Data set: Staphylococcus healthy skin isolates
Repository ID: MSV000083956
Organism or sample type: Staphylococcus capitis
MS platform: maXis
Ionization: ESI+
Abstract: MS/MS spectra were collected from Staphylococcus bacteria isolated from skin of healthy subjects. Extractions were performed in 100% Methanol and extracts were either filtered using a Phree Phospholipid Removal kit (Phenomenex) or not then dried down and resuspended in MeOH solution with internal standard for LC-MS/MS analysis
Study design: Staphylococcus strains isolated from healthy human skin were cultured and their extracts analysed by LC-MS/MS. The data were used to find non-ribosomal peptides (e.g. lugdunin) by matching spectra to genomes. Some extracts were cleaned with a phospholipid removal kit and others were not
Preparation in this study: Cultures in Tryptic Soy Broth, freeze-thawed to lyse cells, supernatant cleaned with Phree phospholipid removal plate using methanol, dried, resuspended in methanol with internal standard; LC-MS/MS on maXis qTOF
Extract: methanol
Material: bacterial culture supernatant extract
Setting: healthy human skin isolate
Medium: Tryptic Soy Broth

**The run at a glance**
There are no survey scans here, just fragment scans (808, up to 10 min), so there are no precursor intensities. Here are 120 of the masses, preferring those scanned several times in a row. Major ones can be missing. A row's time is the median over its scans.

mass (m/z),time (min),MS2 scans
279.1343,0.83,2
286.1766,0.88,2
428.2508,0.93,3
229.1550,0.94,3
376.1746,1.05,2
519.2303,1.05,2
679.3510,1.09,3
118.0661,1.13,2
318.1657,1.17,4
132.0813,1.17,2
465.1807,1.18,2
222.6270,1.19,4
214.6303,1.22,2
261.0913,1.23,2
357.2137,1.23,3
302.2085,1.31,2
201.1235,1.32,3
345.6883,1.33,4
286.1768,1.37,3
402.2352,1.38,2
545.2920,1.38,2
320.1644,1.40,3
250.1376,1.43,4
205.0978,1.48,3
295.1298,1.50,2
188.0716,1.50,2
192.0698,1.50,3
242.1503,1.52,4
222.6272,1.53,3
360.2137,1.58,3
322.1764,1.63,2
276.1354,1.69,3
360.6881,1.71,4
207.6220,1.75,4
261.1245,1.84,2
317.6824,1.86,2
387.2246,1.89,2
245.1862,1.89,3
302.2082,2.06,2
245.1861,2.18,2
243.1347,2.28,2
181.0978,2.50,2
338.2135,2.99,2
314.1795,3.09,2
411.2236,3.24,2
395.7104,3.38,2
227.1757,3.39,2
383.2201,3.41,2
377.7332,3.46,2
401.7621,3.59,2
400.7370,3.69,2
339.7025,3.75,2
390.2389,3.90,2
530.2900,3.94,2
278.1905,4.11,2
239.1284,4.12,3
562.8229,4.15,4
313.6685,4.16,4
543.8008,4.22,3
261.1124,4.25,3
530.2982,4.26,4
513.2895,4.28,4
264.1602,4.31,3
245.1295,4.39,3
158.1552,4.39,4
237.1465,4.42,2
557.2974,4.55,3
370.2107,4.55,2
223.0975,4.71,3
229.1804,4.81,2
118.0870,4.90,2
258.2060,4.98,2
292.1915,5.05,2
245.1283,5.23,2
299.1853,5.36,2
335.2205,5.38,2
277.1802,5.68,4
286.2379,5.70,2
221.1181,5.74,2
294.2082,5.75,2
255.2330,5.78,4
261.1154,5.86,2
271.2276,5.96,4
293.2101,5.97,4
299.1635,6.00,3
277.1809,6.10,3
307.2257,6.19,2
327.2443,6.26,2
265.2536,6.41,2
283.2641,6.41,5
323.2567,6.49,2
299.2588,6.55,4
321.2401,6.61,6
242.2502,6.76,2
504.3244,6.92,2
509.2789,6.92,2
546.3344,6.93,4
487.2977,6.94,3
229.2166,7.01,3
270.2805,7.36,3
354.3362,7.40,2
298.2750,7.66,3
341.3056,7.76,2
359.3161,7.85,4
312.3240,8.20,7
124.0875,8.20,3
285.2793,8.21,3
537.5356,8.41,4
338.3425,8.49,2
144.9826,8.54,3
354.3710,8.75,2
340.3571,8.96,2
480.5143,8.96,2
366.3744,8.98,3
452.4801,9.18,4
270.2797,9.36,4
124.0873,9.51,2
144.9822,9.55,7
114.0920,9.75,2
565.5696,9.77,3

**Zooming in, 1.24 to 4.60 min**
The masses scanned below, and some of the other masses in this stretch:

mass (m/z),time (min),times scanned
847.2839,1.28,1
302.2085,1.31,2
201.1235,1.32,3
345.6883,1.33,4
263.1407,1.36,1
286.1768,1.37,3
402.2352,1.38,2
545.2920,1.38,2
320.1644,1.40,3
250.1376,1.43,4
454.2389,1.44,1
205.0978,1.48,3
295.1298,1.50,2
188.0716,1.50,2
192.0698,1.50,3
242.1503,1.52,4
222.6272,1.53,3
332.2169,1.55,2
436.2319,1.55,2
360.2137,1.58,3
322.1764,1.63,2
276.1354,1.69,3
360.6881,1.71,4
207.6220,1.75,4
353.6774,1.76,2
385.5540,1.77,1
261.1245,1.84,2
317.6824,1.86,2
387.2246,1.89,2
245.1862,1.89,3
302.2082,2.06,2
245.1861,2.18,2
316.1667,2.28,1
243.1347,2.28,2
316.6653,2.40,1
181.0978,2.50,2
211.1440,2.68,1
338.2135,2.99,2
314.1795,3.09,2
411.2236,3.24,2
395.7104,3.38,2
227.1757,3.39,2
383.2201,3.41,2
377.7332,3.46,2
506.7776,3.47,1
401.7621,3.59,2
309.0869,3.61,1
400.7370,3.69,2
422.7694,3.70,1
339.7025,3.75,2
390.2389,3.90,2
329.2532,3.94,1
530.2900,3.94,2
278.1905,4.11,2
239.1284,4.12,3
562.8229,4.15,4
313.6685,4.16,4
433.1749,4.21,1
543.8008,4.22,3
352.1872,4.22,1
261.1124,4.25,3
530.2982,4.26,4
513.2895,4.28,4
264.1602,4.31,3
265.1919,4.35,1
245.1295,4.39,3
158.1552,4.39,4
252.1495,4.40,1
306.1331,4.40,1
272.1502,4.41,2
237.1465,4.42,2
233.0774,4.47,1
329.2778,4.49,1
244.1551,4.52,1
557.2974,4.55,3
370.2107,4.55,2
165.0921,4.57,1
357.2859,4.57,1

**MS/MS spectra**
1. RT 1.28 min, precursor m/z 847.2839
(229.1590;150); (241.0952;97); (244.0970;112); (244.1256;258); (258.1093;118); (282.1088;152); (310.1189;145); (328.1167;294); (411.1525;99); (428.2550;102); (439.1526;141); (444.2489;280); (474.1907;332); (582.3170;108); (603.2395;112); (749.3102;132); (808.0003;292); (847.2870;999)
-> Neutral losses: H3PO4 to 749.3102. No confident formula. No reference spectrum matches.

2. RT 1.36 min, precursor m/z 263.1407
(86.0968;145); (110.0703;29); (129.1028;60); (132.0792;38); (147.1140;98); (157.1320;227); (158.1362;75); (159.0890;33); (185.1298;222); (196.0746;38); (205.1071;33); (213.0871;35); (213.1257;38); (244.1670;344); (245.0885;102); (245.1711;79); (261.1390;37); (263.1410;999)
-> Low-mass fragments fit 86.0968 C5H12N+. Commonly read as 86.0968 (leucine or isoleucine immonium), though other structures fit. No confident formula. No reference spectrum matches.

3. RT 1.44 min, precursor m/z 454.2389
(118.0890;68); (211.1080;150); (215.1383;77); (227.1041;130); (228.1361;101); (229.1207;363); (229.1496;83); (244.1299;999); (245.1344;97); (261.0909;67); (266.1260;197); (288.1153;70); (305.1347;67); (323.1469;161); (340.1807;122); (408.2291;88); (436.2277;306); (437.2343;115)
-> Neutral losses: H2O to 436.2277. Tentative formulas, best first: C18H36N3O10+, score 0.47. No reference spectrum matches.

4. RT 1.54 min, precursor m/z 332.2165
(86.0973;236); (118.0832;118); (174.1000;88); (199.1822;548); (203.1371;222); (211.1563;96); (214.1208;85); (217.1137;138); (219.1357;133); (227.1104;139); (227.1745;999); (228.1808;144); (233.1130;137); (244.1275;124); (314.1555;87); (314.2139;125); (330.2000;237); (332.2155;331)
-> Best ion formula, uncertain: C15H30N3O5+.
Candidates for C15H29N3O5 [M+H]+, with the chance of each:
- 0.14 Leu-Leu-Ser, CC(C)CC(N)C(=O)NC(CC(C)C)C(=O)NC(CO)C(=O)O
- 0.08 Ile-Leu-Ser, CCC(C)C(N)C(=O)NC(CC(C)C)C(=O)NC(CO)C(=O)O
- 0.05 Leu-Ile-Ser, CCC(C)C(NC(=O)C(N)CC(C)C)C(=O)NC(CO)C(=O)O
- 0.04 Ile-Ile-Ser, CCC(C)C(N)C(=O)NC(C(=O)NC(CO)C(=O)O)C(C)CC
- 0.69 other
Peak assignments:
- 86.0973 C5H12N+
- 199.1822 C11H23N2O+
- 203.1371 C9H19N2O3+
- 227.1745 C12H23N2O2+
- 233.1130 C9H17N2O5+ (loss of C6H13N)
- 244.1275 C10H18N3O4+ (loss of C5H12O)
- 332.2155 precursor

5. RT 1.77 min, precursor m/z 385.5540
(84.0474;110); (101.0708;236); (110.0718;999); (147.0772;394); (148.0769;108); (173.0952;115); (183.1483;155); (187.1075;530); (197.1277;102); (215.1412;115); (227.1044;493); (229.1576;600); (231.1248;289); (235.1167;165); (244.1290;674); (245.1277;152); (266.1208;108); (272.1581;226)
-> Low-mass fragments fit 101.0708 C4H9N2O+. No confident formula. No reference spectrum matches.

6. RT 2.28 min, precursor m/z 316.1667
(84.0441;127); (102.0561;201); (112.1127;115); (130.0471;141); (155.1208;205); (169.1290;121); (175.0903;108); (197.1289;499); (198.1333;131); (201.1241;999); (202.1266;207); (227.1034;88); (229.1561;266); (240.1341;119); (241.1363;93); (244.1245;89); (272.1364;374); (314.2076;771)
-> Low-mass fragments fit 112.1127 C7H14N+, 102.0561 C4H8NO2+. No confident formula. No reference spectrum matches.

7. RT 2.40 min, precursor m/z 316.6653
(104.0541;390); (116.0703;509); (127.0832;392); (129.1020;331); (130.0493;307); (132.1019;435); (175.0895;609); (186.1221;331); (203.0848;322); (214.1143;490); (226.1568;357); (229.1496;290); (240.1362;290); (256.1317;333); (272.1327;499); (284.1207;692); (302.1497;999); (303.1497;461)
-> Low-mass fragments fit 116.0703 C5H10NO2+. No confident formula. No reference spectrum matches.

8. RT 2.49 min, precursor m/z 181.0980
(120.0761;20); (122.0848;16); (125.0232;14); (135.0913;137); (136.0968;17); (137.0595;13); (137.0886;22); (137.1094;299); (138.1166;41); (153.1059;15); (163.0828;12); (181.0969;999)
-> Best ion formula, uncertain: C9H13N2O2+. A better scan would help confirm this.

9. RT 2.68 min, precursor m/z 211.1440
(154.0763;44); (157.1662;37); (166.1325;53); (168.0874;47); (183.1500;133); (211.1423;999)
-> Best ion formula, uncertain: C11H19N2O2+.
Candidates for C11H18N2O2 [M+H]+, with the chance of each:
- 0.36 Cyclo(proline-leucine), CC(C)CC1NC(=O)C2CCCN2C1=O
- 0.64 other
Peak assignments:
- 183.1500 C10H19N2O+ (loss of CO)
- 211.1423 precursor

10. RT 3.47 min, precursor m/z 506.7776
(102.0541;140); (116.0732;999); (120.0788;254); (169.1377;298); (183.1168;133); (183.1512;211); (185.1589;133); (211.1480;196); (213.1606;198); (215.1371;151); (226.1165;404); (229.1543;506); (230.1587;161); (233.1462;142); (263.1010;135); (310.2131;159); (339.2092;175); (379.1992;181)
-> Low-mass fragments fit 102.0541 C4H8NO2+. No confident formula. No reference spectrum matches.

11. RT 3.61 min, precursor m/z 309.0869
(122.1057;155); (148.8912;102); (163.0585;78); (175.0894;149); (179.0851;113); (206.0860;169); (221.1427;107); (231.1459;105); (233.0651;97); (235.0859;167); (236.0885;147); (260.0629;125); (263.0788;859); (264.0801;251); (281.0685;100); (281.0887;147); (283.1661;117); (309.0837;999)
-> Neutral losses: C2H2O3 to 235.0859. Tentative formulas, best first: C15H12F3N2O2+, score 0.14. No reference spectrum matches.

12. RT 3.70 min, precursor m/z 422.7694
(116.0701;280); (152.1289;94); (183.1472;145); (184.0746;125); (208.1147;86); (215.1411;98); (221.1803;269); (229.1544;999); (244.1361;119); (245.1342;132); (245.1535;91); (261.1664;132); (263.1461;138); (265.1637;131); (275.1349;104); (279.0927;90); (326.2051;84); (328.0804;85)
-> Low-mass fragments fit 116.0701 C5H10NO2+. No confident formula. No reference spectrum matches.

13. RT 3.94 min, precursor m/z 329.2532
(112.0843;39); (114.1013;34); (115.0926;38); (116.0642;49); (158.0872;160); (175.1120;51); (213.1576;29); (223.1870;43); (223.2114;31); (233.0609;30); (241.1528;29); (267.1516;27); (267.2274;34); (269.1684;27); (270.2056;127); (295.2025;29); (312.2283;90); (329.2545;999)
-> C16H33N4O3+; most likely C16H32N4O3 as [M+H]+. No structure assigned.

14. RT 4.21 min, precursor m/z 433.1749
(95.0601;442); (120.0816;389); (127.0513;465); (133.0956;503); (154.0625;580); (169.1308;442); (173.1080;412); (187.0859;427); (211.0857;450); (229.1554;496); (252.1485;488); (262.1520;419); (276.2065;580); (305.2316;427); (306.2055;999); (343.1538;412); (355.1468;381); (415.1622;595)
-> Neutral losses: H2O to 415.1622. Low-mass fragments fit 133.0956 C5H13N2O2+. No confident formula. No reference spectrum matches.

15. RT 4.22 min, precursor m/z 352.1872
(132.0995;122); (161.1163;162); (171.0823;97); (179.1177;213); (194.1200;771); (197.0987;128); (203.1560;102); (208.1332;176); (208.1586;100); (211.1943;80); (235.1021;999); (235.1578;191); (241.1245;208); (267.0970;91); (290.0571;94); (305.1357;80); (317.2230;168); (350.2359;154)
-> Ion formula C20H27NNaO3+; adduct and structure open. Another ion of the same compound would help confirm this. Some main peaks are unassigned, so the spectrum may be mixed.

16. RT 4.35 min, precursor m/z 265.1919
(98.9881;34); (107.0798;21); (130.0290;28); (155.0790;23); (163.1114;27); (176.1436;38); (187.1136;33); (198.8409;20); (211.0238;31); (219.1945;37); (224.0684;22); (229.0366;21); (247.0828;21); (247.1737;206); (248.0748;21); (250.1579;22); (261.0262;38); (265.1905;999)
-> Ion formula C15H25N2O2+; adduct and structure open. A better scan would help confirm this.

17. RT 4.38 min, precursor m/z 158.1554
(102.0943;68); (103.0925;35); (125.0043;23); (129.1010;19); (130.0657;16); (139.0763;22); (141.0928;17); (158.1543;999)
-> Best ion formula, uncertain: C9H20NO+. A better scan would help confirm this.

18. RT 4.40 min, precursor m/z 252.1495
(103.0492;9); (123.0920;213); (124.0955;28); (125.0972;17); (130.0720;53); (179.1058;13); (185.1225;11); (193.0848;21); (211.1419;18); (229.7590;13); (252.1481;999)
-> C16H18N3+; most likely C16H17N3 as [M+H]+. No structure assigned. A better scan would help confirm this.
Peak assignments:
- 123.0920 C7H11N2+
- 252.1481 precursor

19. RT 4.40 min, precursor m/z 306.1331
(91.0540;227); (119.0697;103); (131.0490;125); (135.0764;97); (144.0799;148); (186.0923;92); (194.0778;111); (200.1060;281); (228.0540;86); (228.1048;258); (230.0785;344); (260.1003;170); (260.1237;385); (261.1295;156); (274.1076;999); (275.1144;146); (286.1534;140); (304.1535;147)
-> Best ion formula, uncertain: C16H20NO5+.
Candidates for C16H19NO5 [M+H]+, with the chance of each:
- 0.14 COCCN1CC(C(=O)C(=O)O)C(Cc2ccccc2)C1=O
- 0.08 COC(=O)C1=C(C(=O)OC)C2C=CC1C1(C)N=C(OC)C21C
- 0.78 other
Peak assignments:
- 91.0540 C7H7+
- 119.0697 C5H11O3+
- 131.0490 C9H7O+
- 144.0799 C10H10N+
- 186.0923 C12H12NO+
- 200.1060 C13H14NO+
- 230.0785 C13H12NO3+ (loss of C3H8O2)
- 274.1076 C15H16NO4+ (loss of CH4O)

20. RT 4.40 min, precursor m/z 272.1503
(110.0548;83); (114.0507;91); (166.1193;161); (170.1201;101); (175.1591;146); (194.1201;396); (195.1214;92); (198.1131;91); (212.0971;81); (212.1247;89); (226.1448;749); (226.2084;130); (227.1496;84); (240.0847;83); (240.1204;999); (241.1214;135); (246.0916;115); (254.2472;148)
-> Best ion formula, uncertain: C13H22NO5+.
Peak assignments:
- 198.1131 C10H16NO3+ (loss of C3H6O2)
- 226.1448 C12H20NO3+ (loss of CH2O2)
- 240.1204 C12H18NO4+ (loss of CH4O)

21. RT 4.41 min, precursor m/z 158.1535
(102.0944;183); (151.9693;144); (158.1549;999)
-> Ion formula C9H20NO+; adduct and structure open. A better scan would help confirm this.

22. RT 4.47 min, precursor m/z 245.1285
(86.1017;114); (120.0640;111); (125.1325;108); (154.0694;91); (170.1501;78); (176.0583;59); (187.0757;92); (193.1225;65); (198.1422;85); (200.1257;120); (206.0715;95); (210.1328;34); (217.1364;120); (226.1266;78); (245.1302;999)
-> Best ion formula, uncertain: C14H17N2O2+. A better scan would help confirm this.

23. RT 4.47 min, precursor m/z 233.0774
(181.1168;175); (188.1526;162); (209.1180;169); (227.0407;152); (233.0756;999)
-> Best ion formula, uncertain: C11H14NaO4+. Another ion of the same compound would help confirm this.

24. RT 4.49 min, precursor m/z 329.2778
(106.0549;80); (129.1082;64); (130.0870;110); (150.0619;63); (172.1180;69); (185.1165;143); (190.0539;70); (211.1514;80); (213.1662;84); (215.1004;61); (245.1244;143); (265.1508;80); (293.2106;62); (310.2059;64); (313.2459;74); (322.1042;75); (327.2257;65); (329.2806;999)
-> Best ion formula, uncertain: C18H37N2O3+. A better scan would help confirm this.

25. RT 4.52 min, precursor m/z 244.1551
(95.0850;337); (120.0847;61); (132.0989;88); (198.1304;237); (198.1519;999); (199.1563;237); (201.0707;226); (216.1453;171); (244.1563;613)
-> Best ion formula, uncertain: C12H22NO4+. A better scan would help confirm this.

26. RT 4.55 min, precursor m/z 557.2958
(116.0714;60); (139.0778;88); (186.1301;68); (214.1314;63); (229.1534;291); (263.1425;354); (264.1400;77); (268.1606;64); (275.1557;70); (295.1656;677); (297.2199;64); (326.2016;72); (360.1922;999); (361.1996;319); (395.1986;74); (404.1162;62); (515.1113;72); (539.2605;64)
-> C29H41N4O7+; most likely C29H40N4O7 as [M+H]+. No structure assigned. A better scan would help confirm this.
Peak assignments:
- 116.0714 C5H10NO2+
- 229.1534 C11H21N2O3+
- 263.1425 C19H19O+
- 264.1400 C18H18NO+
- 275.1557 C19H19N2+

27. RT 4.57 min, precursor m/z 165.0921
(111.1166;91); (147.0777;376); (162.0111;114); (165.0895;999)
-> Best ion formula, uncertain: C10H13O2+. A better scan would help confirm this.

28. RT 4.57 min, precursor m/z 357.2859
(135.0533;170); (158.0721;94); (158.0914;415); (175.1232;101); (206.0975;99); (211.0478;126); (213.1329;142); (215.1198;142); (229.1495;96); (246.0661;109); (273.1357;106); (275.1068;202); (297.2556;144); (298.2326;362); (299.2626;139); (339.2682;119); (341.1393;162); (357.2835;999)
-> Likely Arg-C12:0, CCCCCCCCCCCC(=O)NC(CCCNC(=N)N)C(=O)O or a close isomer (C18H36N4O3, [M+H]+).

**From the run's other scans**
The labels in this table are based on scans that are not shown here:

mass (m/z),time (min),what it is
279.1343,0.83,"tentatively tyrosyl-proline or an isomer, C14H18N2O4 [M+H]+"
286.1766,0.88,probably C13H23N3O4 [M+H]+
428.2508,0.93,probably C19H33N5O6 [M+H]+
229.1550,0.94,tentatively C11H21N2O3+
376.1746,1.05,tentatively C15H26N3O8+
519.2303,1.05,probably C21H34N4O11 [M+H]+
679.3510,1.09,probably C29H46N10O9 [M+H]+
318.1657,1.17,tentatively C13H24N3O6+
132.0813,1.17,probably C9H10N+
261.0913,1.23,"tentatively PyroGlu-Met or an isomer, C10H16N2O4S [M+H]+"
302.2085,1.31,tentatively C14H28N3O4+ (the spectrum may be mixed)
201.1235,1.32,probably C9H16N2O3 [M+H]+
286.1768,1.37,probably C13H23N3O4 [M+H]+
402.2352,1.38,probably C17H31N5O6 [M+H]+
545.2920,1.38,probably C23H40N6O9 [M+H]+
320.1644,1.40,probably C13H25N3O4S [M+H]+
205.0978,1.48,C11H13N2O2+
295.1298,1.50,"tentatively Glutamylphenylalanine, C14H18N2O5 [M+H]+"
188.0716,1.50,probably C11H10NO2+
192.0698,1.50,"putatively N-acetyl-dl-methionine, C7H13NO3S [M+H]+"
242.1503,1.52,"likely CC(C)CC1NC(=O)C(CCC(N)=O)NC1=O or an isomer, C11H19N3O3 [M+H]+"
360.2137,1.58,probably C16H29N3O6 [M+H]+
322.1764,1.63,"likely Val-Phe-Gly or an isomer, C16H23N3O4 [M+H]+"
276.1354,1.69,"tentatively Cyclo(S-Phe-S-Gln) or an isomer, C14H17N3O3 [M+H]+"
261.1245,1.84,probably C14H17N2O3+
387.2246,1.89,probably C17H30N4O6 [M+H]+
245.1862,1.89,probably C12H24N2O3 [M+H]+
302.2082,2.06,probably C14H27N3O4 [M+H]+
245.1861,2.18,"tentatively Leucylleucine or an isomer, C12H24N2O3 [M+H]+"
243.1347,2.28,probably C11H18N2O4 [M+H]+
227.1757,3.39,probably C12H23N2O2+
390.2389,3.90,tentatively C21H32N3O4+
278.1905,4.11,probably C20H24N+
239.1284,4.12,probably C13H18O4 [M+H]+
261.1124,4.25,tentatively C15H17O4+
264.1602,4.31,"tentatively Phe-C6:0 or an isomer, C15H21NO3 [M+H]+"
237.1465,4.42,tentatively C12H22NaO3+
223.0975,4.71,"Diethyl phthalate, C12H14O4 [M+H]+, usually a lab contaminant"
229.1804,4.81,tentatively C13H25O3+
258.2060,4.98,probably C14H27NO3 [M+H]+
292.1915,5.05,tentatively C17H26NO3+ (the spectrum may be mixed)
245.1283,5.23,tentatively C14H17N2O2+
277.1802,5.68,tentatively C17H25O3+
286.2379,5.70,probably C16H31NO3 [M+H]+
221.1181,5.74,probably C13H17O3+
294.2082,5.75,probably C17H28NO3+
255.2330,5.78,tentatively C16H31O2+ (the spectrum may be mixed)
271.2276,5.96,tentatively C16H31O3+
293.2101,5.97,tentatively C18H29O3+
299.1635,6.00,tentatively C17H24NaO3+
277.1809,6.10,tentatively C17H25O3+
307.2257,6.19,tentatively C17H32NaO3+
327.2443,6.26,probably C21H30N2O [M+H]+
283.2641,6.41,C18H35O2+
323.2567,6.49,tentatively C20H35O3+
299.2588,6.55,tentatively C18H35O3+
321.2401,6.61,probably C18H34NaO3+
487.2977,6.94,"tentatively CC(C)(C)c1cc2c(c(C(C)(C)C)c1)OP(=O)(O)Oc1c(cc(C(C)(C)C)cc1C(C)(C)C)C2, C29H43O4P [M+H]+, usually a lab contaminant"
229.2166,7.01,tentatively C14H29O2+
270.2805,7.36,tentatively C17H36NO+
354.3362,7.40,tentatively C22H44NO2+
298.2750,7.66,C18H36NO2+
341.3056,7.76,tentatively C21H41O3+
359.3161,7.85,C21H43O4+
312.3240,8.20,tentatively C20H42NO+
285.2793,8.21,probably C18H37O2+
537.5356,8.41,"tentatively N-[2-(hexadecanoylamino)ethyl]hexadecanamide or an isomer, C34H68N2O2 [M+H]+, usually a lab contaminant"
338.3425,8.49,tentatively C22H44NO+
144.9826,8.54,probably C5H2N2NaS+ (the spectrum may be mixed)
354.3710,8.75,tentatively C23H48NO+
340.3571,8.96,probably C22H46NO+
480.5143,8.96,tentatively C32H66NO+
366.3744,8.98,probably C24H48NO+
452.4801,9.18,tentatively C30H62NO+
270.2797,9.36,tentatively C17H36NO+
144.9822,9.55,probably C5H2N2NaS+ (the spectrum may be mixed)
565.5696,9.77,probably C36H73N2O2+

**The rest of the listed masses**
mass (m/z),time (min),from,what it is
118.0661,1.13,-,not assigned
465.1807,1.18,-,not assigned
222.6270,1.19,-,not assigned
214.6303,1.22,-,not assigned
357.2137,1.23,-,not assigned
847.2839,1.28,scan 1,not assigned
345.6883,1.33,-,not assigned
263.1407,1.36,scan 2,not assigned
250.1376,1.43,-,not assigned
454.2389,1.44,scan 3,not assigned
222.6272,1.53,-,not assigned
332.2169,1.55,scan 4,tentatively C15H30N3O5+
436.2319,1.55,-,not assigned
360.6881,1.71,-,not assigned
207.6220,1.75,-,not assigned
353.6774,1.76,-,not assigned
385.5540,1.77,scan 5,not assigned
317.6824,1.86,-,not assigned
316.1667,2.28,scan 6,not assigned
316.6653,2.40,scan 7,not assigned
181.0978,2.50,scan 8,tentatively C9H13N2O2+
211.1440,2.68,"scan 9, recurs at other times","tentatively C11H19N2O2+ (perhaps background, or a peak's tail)"
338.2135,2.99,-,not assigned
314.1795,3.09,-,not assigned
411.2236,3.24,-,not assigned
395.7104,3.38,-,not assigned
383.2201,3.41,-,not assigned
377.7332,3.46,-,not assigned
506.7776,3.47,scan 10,not assigned
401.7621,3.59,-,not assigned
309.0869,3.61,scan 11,not assigned
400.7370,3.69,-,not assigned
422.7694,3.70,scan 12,not assigned
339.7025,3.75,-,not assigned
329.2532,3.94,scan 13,probably C16H32N4O3 [M+H]+
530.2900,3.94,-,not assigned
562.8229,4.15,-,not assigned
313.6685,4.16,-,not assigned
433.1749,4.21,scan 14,not assigned
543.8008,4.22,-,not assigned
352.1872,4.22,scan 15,probably C20H27NNaO3+ (the spectrum may be mixed)
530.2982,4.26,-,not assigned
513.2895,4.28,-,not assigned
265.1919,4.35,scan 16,probably C15H25N2O2+
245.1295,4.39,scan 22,tentatively C14H17N2O2+
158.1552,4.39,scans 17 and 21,tentatively C9H20NO+
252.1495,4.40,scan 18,probably C16H17N3 [M+H]+
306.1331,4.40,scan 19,tentatively C16H20NO5+
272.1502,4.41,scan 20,tentatively C13H22NO5+
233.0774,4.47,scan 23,tentatively C11H14NaO4+
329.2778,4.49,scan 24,tentatively C18H37N2O3+
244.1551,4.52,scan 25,tentatively C12H22NO4+
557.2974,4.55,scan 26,probably C29H40N4O7 [M+H]+
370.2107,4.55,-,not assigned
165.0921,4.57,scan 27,tentatively C10H13O2+
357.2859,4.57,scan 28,"likely Arg-C12:0 or an isomer, C18H36N4O3 [M+H]+"
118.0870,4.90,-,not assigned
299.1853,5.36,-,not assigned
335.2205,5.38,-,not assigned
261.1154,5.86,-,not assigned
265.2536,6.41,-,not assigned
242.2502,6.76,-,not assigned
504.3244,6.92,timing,"probably [M+NH4]+ of the molecule that gives 487.2977 (C29H43O4P), usually a lab contaminant"
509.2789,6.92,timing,"probably [M+Na]+ of the molecule that gives 487.2977 (C29H43O4P), usually a lab contaminant"
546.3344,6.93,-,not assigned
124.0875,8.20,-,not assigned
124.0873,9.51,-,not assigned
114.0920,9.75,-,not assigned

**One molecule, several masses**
- At 6.94 min, 3 masses probably come from one molecule, tentatively CC(C)(C)c1cc2c(c(C(C)(C)C)c1)OP(=O)(O)Oc1c(cc(C(C)(C)C)cc1C(C)(C)C)C2 (C29H43O4P), usually a lab contaminant: 487.2977 [M+H]+, 509.2789 [M+Na]+ and 504.3244 [M+NH4]+.